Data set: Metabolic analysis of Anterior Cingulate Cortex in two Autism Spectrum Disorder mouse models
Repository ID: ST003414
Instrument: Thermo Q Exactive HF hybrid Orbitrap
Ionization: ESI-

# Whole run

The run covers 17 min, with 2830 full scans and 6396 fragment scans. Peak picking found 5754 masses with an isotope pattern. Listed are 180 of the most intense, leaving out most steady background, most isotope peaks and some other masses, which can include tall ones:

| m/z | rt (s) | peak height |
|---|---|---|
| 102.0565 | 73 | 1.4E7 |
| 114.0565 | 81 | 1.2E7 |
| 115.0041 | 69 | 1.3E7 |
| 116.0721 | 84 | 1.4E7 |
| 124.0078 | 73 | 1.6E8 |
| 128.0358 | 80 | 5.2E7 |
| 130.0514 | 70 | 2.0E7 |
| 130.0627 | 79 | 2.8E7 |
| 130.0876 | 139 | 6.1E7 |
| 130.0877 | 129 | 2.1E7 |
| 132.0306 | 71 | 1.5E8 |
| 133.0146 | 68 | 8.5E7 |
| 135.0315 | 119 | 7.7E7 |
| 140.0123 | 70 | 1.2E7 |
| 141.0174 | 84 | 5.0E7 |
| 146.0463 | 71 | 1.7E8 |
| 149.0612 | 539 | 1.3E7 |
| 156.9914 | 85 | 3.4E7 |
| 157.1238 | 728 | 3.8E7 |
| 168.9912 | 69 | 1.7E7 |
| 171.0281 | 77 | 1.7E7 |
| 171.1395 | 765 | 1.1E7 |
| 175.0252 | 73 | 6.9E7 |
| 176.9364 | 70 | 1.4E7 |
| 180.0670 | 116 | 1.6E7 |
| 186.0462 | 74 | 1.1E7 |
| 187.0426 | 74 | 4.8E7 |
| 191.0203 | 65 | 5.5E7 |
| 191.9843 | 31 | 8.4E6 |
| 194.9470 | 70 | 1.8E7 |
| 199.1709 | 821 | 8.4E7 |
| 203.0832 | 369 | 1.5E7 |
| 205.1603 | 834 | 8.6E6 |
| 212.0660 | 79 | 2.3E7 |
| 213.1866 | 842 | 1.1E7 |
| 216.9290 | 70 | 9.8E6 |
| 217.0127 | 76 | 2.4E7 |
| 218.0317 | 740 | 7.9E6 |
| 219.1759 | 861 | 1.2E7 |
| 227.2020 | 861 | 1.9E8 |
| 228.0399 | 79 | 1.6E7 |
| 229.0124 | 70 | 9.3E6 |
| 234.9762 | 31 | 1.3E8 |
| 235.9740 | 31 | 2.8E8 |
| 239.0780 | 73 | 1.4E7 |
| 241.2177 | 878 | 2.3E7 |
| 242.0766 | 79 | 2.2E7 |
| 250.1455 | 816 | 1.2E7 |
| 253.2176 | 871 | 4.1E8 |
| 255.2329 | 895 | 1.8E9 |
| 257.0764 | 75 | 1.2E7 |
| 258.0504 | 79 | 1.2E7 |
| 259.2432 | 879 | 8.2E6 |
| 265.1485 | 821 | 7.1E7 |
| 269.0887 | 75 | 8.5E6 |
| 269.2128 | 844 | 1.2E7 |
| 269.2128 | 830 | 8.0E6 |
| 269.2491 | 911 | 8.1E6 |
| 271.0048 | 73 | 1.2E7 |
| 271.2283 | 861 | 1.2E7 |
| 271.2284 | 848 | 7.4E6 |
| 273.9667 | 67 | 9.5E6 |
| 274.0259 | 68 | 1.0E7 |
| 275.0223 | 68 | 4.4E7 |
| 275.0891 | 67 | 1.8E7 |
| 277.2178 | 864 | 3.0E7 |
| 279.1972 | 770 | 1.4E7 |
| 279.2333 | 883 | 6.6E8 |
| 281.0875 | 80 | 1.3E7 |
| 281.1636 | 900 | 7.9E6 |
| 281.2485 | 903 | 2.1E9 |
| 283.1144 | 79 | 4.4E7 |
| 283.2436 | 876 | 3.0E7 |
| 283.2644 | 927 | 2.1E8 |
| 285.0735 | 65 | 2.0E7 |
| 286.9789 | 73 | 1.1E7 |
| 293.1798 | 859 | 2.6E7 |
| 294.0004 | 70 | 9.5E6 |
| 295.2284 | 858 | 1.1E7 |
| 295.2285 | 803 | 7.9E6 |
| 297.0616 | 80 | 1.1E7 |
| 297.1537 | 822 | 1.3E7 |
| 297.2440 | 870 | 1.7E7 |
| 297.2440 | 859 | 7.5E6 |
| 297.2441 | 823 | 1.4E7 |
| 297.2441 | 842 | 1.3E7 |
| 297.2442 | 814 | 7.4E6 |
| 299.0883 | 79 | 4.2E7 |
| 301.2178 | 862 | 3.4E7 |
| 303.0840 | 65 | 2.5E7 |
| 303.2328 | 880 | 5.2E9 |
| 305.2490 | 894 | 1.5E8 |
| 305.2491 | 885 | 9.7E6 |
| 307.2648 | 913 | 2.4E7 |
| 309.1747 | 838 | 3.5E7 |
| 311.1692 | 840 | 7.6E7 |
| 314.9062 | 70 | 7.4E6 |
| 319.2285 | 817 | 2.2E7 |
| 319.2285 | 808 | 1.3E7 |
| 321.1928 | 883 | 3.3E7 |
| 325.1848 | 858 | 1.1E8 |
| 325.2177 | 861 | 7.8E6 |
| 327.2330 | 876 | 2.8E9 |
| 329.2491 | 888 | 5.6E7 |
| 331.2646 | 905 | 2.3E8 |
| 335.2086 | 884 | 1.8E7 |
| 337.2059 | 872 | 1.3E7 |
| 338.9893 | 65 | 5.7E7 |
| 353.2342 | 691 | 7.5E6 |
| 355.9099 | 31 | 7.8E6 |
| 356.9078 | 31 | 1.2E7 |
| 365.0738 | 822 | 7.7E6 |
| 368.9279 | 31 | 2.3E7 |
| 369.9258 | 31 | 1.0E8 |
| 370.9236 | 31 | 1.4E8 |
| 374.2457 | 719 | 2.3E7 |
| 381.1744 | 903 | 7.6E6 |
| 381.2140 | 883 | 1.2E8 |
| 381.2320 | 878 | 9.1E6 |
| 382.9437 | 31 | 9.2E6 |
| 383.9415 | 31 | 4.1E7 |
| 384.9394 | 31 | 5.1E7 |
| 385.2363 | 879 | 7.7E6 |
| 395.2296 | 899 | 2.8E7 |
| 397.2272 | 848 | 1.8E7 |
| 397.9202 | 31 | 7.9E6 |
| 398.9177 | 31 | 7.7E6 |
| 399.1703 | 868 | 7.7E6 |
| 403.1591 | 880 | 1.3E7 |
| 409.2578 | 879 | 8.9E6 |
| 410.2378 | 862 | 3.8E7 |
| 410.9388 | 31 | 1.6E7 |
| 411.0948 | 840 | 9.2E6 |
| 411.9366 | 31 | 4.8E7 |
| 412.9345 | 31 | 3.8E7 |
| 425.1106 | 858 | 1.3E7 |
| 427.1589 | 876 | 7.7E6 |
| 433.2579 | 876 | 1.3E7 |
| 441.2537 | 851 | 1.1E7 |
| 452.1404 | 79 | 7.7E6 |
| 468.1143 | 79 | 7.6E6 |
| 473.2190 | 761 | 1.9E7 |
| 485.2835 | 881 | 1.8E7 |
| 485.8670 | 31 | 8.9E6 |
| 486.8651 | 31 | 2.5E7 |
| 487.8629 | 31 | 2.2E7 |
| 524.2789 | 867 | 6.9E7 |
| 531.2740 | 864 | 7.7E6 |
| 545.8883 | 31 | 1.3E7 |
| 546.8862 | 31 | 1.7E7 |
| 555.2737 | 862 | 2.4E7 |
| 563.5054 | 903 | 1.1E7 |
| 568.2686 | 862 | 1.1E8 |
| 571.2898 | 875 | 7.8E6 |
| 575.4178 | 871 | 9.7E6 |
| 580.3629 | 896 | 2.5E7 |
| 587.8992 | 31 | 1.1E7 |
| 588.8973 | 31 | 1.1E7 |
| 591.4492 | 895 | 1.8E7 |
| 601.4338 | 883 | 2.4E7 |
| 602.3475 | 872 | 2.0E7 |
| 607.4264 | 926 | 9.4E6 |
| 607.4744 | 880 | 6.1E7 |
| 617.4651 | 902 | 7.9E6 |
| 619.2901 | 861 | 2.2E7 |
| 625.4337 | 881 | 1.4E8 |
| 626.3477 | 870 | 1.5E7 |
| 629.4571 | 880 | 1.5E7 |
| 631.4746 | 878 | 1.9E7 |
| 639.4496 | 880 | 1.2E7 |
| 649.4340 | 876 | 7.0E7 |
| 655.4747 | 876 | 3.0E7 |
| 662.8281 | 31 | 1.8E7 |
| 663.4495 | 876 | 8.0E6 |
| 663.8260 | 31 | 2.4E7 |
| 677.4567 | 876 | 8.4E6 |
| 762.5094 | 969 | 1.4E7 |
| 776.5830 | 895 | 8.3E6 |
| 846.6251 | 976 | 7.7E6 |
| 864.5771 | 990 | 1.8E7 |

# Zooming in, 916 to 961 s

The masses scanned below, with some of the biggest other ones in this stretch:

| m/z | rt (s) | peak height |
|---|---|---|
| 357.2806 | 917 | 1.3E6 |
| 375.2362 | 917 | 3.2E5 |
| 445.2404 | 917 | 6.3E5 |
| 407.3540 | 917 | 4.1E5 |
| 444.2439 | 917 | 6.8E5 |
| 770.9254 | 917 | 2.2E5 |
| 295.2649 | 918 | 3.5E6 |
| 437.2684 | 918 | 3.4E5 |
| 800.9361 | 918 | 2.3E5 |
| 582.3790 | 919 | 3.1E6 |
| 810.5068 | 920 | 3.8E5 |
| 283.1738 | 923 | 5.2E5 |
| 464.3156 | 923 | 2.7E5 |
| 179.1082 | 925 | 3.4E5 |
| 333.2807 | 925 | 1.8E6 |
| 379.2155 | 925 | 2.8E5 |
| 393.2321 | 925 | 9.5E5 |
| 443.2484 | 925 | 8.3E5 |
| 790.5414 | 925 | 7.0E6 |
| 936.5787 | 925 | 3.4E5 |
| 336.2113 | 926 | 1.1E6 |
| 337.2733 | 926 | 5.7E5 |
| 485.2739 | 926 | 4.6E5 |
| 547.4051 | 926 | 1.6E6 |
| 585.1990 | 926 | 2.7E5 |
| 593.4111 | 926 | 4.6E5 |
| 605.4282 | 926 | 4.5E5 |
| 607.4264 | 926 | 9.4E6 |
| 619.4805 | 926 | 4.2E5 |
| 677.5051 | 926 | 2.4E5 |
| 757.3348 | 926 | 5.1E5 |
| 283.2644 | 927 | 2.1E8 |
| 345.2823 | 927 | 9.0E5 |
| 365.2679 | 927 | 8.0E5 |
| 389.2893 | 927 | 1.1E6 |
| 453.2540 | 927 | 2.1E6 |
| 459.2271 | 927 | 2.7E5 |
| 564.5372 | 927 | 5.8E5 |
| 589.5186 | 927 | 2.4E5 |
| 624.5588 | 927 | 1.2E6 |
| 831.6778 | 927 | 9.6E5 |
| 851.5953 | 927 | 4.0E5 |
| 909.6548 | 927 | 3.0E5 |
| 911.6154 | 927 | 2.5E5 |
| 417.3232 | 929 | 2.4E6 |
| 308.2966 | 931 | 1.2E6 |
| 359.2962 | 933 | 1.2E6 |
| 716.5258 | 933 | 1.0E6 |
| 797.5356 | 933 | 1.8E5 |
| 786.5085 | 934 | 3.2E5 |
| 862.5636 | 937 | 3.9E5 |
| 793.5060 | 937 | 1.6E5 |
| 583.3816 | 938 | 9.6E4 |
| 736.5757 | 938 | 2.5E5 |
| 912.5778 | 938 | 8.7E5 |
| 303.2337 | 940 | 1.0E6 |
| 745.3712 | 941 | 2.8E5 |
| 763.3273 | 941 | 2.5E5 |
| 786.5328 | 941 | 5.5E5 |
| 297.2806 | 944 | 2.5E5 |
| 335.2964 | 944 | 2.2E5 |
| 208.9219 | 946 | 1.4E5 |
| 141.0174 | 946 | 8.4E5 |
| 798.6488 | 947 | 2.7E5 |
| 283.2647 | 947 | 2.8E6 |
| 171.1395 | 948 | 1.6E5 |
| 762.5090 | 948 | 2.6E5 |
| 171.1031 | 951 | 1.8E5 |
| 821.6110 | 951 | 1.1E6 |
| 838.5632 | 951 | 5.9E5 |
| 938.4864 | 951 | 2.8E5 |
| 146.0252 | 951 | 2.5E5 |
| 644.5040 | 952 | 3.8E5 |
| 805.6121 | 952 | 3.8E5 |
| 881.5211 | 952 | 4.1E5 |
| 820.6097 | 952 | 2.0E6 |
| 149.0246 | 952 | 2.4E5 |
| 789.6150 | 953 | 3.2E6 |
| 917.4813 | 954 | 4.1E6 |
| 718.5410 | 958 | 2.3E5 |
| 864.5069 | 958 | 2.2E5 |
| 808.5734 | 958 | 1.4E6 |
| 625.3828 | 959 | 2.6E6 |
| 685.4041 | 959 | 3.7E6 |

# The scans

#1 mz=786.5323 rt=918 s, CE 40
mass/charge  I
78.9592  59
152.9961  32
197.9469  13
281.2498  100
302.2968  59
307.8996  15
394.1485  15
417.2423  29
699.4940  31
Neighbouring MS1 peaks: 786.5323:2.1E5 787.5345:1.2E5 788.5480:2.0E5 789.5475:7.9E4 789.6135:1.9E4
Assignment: Likely formula C42H78NO10P ([M-H]-, ion C42H77NO10P-). (p = 0.96).
Fragment ions:
  78.9592 = O3P-
  152.9961 = C3H6O5P-
  281.2498 = C18H33O2-
  417.2423 = C21H38O6P-

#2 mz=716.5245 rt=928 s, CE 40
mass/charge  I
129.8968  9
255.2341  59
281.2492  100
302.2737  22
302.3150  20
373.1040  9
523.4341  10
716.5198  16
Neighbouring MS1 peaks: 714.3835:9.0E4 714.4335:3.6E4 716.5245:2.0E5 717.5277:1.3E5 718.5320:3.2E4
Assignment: Likely formula C39H76NO8P ([M-H]-, ion C39H75NO8P-). (p = 0.91). Likely class: Glycerophospholipids.
Fragment ions:
  255.2341 = C16H31O2-
  281.2492 = C18H33O2-
  716.5198 = precursor

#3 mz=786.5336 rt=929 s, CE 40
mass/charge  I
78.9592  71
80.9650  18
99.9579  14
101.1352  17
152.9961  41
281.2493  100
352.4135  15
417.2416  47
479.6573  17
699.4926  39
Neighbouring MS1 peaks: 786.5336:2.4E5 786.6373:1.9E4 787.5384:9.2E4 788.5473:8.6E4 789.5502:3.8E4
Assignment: Likely formula C42H78NO10P ([M-H]-, ion C42H77NO10P-). (p = 0.97). Likely class: Glycerophospholipids.
Fragment ions:
  78.9592 = O3P-
  152.9961 = C3H6O5P-
  281.2493 = C18H33O2-
  417.2416 = C21H38O6P-

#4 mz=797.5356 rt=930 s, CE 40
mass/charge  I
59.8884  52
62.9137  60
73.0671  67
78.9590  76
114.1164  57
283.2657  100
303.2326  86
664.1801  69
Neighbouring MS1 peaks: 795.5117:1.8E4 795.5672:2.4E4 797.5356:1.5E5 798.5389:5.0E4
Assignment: Likely formula C44H79O10P ([M-H]-, ion C44H78O10P-).

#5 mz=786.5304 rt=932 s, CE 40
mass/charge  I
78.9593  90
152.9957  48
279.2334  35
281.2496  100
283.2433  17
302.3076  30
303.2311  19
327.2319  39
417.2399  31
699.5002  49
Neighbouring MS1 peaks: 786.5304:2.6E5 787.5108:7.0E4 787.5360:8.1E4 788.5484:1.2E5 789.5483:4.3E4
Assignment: phosphatidylserine; PS 18:1_18:1; C42H78NO10P; [M-H]-.
Fragment ions:
  78.9593 = O3P-
  152.9957 = C3H6O5P-
  279.2334 = C18H31O2-
  281.2496 = C18H33O2-
  283.2433 = C21H31-
  302.3076 = C18H40NO2-
  327.2319 = C15H36O5P-
  699.5002 = C39H72O8P- (C3H5NO2 lost)

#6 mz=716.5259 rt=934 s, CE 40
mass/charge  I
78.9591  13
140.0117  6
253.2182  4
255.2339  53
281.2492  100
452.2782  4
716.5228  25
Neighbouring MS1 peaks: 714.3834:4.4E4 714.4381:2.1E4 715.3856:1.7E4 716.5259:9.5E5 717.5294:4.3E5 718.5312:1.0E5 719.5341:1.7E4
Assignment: phosphatidylethanolamine; PE 16:0_18:1; C39H76NO8P; [M-H]-.
Fragment ions:
  78.9591 = O3P-
  140.0117 = C2H7NO4P-
  255.2339 = C16H31O2-
  281.2492 = C18H33O2-
  716.5228 = precursor

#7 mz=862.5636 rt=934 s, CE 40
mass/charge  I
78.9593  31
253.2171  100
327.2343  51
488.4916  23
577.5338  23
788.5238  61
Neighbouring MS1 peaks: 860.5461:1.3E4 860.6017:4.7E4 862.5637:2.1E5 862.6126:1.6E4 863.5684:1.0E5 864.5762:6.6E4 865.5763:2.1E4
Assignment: [M+CH3COO]- of PC 16:1_22:6, C46H78NO8P (rule-based lipid annotation).
Fragment ions:
  78.9593 = O3P-
  253.2171 = C16H29O2-
  327.2343 = C22H31O2-
  577.5338 = C34H74O4P-
  788.5238 = C45H75NO8P- (C3H6O2 lost)

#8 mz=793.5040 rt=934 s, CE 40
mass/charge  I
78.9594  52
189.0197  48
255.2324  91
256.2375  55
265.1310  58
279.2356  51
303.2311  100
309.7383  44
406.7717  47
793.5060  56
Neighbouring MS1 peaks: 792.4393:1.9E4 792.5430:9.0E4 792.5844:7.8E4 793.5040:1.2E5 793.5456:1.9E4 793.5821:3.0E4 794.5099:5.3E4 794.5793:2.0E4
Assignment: Tentative composition C44H74O10P-.

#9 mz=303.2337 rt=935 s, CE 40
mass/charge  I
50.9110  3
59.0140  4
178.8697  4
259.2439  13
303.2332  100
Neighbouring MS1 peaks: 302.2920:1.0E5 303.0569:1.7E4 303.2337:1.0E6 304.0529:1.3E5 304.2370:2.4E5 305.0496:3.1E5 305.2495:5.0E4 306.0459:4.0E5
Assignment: Ion formula C20H31O2-; adduct and structure open. (p = 0.98). Likely class: Fatty Acyls. May be an in-source fragment.
Fragment ions:
  59.0140 = C2H3O2-
  259.2439 = C19H31- (CO2 lost)
  303.2332 = precursor

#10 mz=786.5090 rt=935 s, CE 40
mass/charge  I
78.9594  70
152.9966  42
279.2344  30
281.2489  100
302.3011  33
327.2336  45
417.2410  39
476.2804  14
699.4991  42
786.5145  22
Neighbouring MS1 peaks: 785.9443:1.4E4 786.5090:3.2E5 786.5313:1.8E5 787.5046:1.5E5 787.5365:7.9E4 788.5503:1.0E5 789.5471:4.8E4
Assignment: Likely formula C45H74NO8P ([M-H]-, ion C45H73NO8P-). (p = 0.80).
Ranked candidates for C45H74NO8P [M-H]-:
  CCC=CCC=CCC=CCC=CCC=CCC=CCCC(=O)NCCOP(=O)(O)OCC(O)COC(=O)CCCCCCCC=CC=CCCCCCC (0.18)
  CCC=CCC=CCC=CCC=CCC=CCC=CCC=CCCCC(=O)NCCOP(=O)(O)OCC(O)COC(=O)CCCCCCCC=CCCCC (0.04)
  not listed (0.78)
Fragment ions:
  78.9594 = O3P-
  152.9966 = C3H6O5P-
  279.2344 = C18H31O2-
  281.2489 = C18H33O2-
  327.2336 = C22H31O2-
  417.2410 = C21H38O6P-
  476.2804 = C23H43NO7P-
  786.5145 = precursor

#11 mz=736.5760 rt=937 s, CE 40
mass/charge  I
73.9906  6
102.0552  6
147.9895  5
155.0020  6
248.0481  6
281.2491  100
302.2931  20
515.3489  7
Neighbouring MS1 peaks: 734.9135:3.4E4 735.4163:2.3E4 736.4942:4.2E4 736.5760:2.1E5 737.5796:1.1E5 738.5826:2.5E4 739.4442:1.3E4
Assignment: Tentative composition C43H78NO8-. A better scan would help confirm this. (p = 0.70).
Fragment ions:
  147.9895 = C3H2NO6-
  281.2491 = C18H33O2-

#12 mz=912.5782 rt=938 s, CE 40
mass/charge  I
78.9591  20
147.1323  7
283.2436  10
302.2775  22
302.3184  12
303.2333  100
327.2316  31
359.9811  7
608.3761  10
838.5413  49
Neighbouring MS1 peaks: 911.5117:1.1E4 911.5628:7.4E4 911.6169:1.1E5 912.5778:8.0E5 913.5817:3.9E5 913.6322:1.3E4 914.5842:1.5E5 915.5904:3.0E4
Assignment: Likely the lipid PC 42:10 (C50H80NO8P, [M+CH3COO]-). (p = 0.79).
Fragment ions:
  78.9591 = O3P-
  283.2436 = C21H31-
  303.2333 = C20H31O2-
  327.2316 = C15H36O5P-
  838.5413 = C49H77NO8P- (C3H6O2 lost)

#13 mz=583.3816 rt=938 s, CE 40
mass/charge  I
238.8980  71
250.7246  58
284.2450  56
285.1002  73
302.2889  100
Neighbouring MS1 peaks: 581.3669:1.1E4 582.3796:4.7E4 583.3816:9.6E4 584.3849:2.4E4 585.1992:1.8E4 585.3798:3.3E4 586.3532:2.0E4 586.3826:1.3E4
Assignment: Tentative composition C28H57NO9P-. What was isolated is the M+1 isotope of that ion.

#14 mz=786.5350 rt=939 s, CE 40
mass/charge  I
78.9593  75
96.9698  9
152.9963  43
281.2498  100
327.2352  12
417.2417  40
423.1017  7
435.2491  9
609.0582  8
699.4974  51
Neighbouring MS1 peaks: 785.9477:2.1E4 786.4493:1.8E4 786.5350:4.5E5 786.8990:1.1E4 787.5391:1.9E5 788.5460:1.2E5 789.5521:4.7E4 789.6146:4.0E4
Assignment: Likely formula C42H78NO10P ([M-H]-, ion C42H77NO10P-). (p = 0.99). Likely class: Glycerophospholipids.
Fragment ions:
  78.9593 = O3P-
  96.9698 = H2O4P-
  152.9963 = C3H6O5P-
  281.2498 = C18H33O2-
  417.2417 = C21H38O6P-
  699.4974 = C39H72O8P- (C3H5NO2 lost)

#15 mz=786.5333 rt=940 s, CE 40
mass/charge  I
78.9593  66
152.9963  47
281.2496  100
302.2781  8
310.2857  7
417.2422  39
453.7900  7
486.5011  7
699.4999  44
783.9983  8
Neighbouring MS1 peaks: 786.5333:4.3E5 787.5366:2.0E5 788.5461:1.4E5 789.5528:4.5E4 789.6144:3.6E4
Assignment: PS 18:1_18:1, C42H78NO10P, [M-H]-; phosphatidylserine by its class-specific fragments.
Fragment ions:
  78.9593 = O3P-
  152.9963 = C3H6O5P-
  281.2496 = C18H33O2-
  417.2422 = C21H38O6P-
  699.4999 = C39H72O8P- (C3H5NO2 lost)

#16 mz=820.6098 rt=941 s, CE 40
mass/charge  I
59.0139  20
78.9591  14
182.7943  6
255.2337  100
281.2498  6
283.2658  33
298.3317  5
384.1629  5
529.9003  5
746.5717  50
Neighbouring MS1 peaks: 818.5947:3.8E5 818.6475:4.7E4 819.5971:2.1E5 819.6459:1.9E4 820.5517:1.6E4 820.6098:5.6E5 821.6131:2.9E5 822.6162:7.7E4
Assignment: Lipid: PC 16:0_18:0 (C42H84NO8P, [M+CH3COO]-).
Fragment ions:
  59.0139 = C2H3O2-
  78.9591 = O3P-
  255.2337 = C16H31O2-
  281.2498 = C18H33O2-
  283.2658 = C18H35O2-
  746.5717 = C41H81NO8P- (C3H6O2 lost)

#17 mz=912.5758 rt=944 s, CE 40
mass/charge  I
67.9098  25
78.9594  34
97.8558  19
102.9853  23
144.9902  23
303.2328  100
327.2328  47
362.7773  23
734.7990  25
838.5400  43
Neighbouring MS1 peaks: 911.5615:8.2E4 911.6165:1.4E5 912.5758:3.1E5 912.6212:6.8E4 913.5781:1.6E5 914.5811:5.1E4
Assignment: Lipid: PC 20:4_22:6 (C50H80NO8P, [M+CH3COO]-).
Fragment ions:
  78.9594 = O3P-
  144.9902 = CH6O6P-
  303.2328 = C20H31O2-
  327.2328 = C22H31O2-
  838.5400 = C49H77NO8P- (C3H6O2 lost)

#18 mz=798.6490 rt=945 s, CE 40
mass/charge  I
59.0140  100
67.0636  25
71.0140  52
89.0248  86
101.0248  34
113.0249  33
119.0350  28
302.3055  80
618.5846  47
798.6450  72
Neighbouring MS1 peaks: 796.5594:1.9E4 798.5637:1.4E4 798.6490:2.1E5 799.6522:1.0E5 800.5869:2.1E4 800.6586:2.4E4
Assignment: [M-H]- of HexCer 40:1;O3, C46H89NO9. (p = 0.91).
Fragment ions:
  59.0140 = C2H3O2-
  71.0140 = C3H3O2-
  89.0248 = C3H5O3-
  101.0248 = C4H5O3-
  113.0249 = C5H5O3-
  119.0350 = C4H7O4-
  618.5846 = C40H76NO3-
  798.6450 = precursor

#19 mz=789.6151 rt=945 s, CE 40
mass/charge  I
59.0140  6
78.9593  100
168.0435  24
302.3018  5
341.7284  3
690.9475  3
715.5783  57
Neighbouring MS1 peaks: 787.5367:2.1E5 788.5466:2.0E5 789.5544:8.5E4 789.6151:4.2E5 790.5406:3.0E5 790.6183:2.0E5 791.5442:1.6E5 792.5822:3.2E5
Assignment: [M+CH3COO]- of SM 36:1;O2, C41H83N2O6P. (p = 1.00).
Fragment ions:
  59.0140 = C2H3O2-
  78.9593 = O3P-
  168.0435 = C4H11NO4P-
  715.5783 = C40H80N2O6P- (C3H6O2 lost)

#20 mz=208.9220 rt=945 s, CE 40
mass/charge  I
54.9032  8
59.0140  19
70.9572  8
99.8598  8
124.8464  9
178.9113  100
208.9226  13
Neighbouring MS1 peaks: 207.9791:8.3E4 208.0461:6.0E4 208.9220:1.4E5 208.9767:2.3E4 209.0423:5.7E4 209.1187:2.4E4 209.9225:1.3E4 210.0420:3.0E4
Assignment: Reads as inorganic or metal-containing ion. (p = 0.65)

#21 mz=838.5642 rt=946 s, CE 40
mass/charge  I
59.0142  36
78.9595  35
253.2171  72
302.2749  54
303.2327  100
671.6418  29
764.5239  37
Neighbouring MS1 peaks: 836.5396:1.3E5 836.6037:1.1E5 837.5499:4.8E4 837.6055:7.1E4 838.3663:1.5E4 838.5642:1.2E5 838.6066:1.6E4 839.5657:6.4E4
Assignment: Lipid: PC 16:1_20:4 (C44H78NO8P, [M+CH3COO]-).
Fragment ions:
  59.0142 = C2H3O2-
  78.9595 = O3P-
  253.2171 = C16H29O2-
  764.5239 = C43H75NO8P- (C3H6O2 lost)

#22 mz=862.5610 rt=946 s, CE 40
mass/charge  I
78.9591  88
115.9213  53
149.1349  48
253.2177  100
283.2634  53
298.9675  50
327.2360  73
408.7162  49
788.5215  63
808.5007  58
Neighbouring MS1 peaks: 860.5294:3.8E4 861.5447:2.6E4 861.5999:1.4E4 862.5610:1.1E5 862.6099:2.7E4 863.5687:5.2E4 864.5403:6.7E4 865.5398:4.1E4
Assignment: PC 16:1_22:6, C46H78NO8P, [M+CH3COO]-; phosphatidylcholine by its class-specific fragments.
Fragment ions:
  78.9591 = O3P-
  149.1349 = C11H17-
  253.2177 = C16H29O2-

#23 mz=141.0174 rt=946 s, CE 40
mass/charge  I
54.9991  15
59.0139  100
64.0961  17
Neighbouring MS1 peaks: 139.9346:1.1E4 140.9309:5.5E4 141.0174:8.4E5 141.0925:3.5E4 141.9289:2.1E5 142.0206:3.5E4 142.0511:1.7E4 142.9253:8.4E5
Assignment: Tentative composition C4H4F3O2-. (p = 0.54).
Ranked candidates for C4H5F3O2 [M-H]-:
  CCOC(=O)C(F)(F)F (0.22)
  not listed (0.78)
Fragment ions:
  54.9991 = C3F-
  59.0139 = C2H3O2- (C2HF3 lost)

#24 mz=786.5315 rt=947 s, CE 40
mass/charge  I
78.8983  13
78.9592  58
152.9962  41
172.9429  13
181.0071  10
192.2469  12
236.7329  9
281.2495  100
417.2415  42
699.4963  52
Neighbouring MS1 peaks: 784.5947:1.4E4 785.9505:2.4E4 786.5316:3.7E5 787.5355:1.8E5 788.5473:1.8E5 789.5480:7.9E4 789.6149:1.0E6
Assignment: phosphatidylserine; PS 18:1_18:1; C42H78NO10P; [M-H]-. Double-bond positions are not determined.
Fragment ions:
  78.9592 = O3P-
  152.9962 = C3H6O5P-
  181.0071 = C8H6O3P-
  281.2495 = C18H33O2-
  417.2415 = C21H38O6P-

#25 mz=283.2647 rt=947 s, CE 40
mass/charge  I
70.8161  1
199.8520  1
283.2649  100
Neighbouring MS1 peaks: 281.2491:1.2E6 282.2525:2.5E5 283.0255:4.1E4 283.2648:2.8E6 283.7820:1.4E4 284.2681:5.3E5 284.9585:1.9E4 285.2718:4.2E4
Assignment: Tentative composition C18H35O2-. A better scan would help confirm this.

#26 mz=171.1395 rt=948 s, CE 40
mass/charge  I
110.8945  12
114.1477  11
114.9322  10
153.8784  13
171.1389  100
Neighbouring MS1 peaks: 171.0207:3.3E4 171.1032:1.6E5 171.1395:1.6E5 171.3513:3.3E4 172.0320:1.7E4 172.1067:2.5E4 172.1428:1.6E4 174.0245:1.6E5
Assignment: Ion formula C10H19O2-; adduct and structure open. The spectrum may be mixed.

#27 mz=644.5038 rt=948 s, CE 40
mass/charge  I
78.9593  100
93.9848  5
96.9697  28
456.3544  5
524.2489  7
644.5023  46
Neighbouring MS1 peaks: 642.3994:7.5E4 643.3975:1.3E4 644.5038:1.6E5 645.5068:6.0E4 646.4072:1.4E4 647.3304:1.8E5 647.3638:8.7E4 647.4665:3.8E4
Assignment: Ion formula C36H71NO6P-; adduct and structure open. (p = 0.92).
Fragment ions:
  78.9593 = O3P-
  96.9697 = H2O4P-
  644.5023 = precursor

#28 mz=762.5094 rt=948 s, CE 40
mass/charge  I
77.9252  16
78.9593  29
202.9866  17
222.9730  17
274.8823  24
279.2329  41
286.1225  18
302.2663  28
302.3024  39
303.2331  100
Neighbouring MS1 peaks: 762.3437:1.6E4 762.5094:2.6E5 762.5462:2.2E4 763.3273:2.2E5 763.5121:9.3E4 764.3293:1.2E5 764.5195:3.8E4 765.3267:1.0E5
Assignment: Likely the lipid PE 38:6 (C43H74NO8P, [M-H]-). (p = 0.73).
Fragment ions:
  78.9593 = O3P-
  279.2329 = C18H31O2-
  286.1225 = C13H21NO4P-
  303.2331 = C20H31O2-

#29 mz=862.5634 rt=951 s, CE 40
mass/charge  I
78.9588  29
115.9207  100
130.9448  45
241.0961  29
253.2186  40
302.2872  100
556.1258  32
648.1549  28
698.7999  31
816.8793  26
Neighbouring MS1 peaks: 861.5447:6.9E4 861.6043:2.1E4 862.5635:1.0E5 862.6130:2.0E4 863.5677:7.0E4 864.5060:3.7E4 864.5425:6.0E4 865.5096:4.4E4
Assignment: Tentative composition C48H81NO10P-. A better scan would help confirm this. Much of the strong signal is not assigned to this ion.

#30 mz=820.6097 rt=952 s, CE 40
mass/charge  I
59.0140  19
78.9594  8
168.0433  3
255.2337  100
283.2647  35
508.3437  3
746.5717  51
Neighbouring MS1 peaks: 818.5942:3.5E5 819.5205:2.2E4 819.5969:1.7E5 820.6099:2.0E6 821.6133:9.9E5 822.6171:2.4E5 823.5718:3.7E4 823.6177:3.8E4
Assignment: The fragments point to phosphatidylcholine: PC 16:0_18:0, C42H84NO8P, [M+CH3COO]-.
Fragment ions:
  59.0140 = C2H3O2-
  78.9594 = O3P-
  255.2337 = C16H31O2-
  283.2647 = C18H35O2-
  746.5717 = C41H81NO8P- (C3H6O2 lost)

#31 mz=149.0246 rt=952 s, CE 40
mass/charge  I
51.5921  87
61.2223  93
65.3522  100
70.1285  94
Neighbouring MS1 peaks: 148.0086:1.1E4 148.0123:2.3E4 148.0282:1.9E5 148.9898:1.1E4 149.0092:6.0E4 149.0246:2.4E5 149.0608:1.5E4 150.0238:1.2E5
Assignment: Tentative composition C8H5O3-. A better scan would help confirm this.

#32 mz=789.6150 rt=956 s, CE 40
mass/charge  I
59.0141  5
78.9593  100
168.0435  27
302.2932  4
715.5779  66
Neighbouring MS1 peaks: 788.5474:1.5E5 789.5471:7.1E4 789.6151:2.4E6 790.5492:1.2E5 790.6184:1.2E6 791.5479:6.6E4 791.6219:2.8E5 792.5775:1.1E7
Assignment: [M+CH3COO]- of SM 36:1;O2, C41H83N2O6P. (p = 1.00).
Fragment ions:
  59.0141 = C2H3O2-
  78.9593 = O3P-
  168.0435 = C4H11NO4P-
  715.5779 = C40H80N2O6P- (C3H6O2 lost)

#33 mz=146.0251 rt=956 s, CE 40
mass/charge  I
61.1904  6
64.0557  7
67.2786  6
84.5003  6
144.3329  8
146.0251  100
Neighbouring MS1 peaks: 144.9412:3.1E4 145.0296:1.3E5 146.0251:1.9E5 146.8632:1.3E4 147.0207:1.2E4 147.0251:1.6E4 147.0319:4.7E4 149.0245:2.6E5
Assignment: Tentative composition C8H4NO2-. A better scan would help confirm this.

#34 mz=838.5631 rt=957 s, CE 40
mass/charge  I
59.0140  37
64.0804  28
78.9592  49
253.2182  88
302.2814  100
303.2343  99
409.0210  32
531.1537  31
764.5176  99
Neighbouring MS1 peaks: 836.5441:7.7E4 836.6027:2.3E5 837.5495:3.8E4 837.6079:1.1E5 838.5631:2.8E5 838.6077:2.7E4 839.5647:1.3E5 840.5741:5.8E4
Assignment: Ion formula C46H81NO10P-; adduct and structure open.

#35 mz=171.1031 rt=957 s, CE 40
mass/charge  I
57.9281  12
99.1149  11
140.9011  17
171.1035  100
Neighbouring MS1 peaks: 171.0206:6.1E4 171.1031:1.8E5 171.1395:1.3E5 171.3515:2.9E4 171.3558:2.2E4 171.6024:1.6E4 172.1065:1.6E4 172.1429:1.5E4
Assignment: Ion formula C9H15O3-; adduct and structure open. The spectrum may be mixed.

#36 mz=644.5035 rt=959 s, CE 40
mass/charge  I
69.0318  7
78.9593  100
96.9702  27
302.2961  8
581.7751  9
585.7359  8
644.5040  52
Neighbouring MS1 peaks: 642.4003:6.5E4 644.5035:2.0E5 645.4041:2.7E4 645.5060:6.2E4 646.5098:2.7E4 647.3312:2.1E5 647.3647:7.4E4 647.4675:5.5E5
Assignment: Likely formula C36H72NO6P ([M-H]-, ion C36H71NO6P-). (p = 0.95). Likely class: Sphingolipids.
Fragment ions:
  78.9593 = O3P-
  96.9702 = H2O4P-
  644.5040 = precursor

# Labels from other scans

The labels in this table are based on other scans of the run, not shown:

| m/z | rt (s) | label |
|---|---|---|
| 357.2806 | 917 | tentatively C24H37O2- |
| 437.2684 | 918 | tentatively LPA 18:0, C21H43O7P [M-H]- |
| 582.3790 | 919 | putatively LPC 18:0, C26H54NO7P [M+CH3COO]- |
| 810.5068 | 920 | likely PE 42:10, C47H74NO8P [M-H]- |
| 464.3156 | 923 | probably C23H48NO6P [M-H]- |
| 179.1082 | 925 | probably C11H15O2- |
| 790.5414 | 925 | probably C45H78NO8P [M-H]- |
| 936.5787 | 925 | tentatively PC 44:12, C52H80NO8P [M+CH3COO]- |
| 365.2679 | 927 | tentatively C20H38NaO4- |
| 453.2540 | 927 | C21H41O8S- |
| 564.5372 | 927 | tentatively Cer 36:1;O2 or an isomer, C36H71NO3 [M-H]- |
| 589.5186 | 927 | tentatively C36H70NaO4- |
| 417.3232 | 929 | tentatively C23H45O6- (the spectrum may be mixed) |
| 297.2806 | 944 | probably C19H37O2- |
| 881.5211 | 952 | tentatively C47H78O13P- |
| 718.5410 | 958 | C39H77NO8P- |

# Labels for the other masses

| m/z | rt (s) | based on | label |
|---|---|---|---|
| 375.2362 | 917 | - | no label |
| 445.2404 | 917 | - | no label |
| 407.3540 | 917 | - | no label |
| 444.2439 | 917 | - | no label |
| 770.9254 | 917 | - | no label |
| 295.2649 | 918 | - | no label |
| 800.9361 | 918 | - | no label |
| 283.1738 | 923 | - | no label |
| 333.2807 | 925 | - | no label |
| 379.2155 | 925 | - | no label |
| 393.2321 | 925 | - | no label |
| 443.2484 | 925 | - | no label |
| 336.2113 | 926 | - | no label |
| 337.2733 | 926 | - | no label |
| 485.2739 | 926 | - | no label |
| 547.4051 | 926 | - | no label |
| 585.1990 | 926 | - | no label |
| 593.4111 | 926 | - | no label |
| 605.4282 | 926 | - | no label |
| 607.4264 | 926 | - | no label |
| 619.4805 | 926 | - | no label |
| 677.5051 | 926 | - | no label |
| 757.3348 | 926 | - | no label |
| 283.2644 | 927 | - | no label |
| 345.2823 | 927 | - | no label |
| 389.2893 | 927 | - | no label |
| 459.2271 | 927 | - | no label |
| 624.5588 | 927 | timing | probably [M+CH3COO]- of the molecule that gives 564.5372 (tentatively Cer 36:1;O2 or an isomer) |
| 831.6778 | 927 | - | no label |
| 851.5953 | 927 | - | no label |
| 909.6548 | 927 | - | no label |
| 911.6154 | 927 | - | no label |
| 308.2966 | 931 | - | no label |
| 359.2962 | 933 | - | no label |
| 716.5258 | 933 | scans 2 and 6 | PE 16:0_18:1, C39H76NO8P [M-H]- |
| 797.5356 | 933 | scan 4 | probably C44H79O10P [M-H]- |
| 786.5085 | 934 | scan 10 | probably C45H74NO8P [M-H]- |
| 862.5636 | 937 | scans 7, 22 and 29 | PC 16:1_22:6, C46H78NO8P [M+CH3COO]- |
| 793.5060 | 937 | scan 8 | tentatively C44H74O10P- |
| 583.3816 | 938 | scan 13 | perhaps an isotope peak of C28H57NO9P- |
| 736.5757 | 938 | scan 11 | tentatively C43H78NO8- |
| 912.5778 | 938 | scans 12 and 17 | likely PC 42:10, C50H80NO8P [M+CH3COO]- |
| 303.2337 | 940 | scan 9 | C20H31O2- |
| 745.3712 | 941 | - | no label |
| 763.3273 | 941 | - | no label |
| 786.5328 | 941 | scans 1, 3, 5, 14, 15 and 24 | PS 18:1_18:1, C42H78NO10P [M-H]- |
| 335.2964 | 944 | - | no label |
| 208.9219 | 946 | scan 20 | probably an inorganic or metal-containing ion |
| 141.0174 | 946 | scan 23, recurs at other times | tentatively C4H4F3O2- (perhaps background, or a peak's tail) |
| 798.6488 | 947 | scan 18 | HexCer 40:1;O3, C46H89NO9 [M-H]- |
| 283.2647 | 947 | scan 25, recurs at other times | tentatively C18H35O2- (perhaps background, or a peak's tail) |
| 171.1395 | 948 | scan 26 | probably C10H19O2- (the spectrum may be mixed) |
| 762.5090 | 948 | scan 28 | likely PE 38:6, C43H74NO8P [M-H]- |
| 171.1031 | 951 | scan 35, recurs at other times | probably C9H15O3- (the spectrum may be mixed) (perhaps background, or a peak's tail) |
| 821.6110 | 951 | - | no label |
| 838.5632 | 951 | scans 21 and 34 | PC 16:1_20:4, C44H78NO8P [M+CH3COO]- |
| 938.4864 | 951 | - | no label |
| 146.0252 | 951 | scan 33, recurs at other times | tentatively C8H4NO2- (perhaps background, or a peak's tail) |
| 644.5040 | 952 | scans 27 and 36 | probably C36H72NO6P [M-H]- |
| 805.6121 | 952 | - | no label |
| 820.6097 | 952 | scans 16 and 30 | PC 16:0_18:0, C42H84NO8P [M+CH3COO]- |
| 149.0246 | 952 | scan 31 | tentatively C8H5O3- |
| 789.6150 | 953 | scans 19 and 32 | SM 36:1;O2, C41H83N2O6P [M+CH3COO]- |
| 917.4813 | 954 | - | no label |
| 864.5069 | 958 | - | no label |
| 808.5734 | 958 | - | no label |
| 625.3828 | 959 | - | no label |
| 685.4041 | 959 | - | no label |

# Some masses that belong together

- At 927 s, 2 masses probably come from one molecule, tentatively Cer 36:1;O2 or an isomer (C36H71NO3): 564.5372 [M-H]- and 624.5588 [M+CH3COO]-.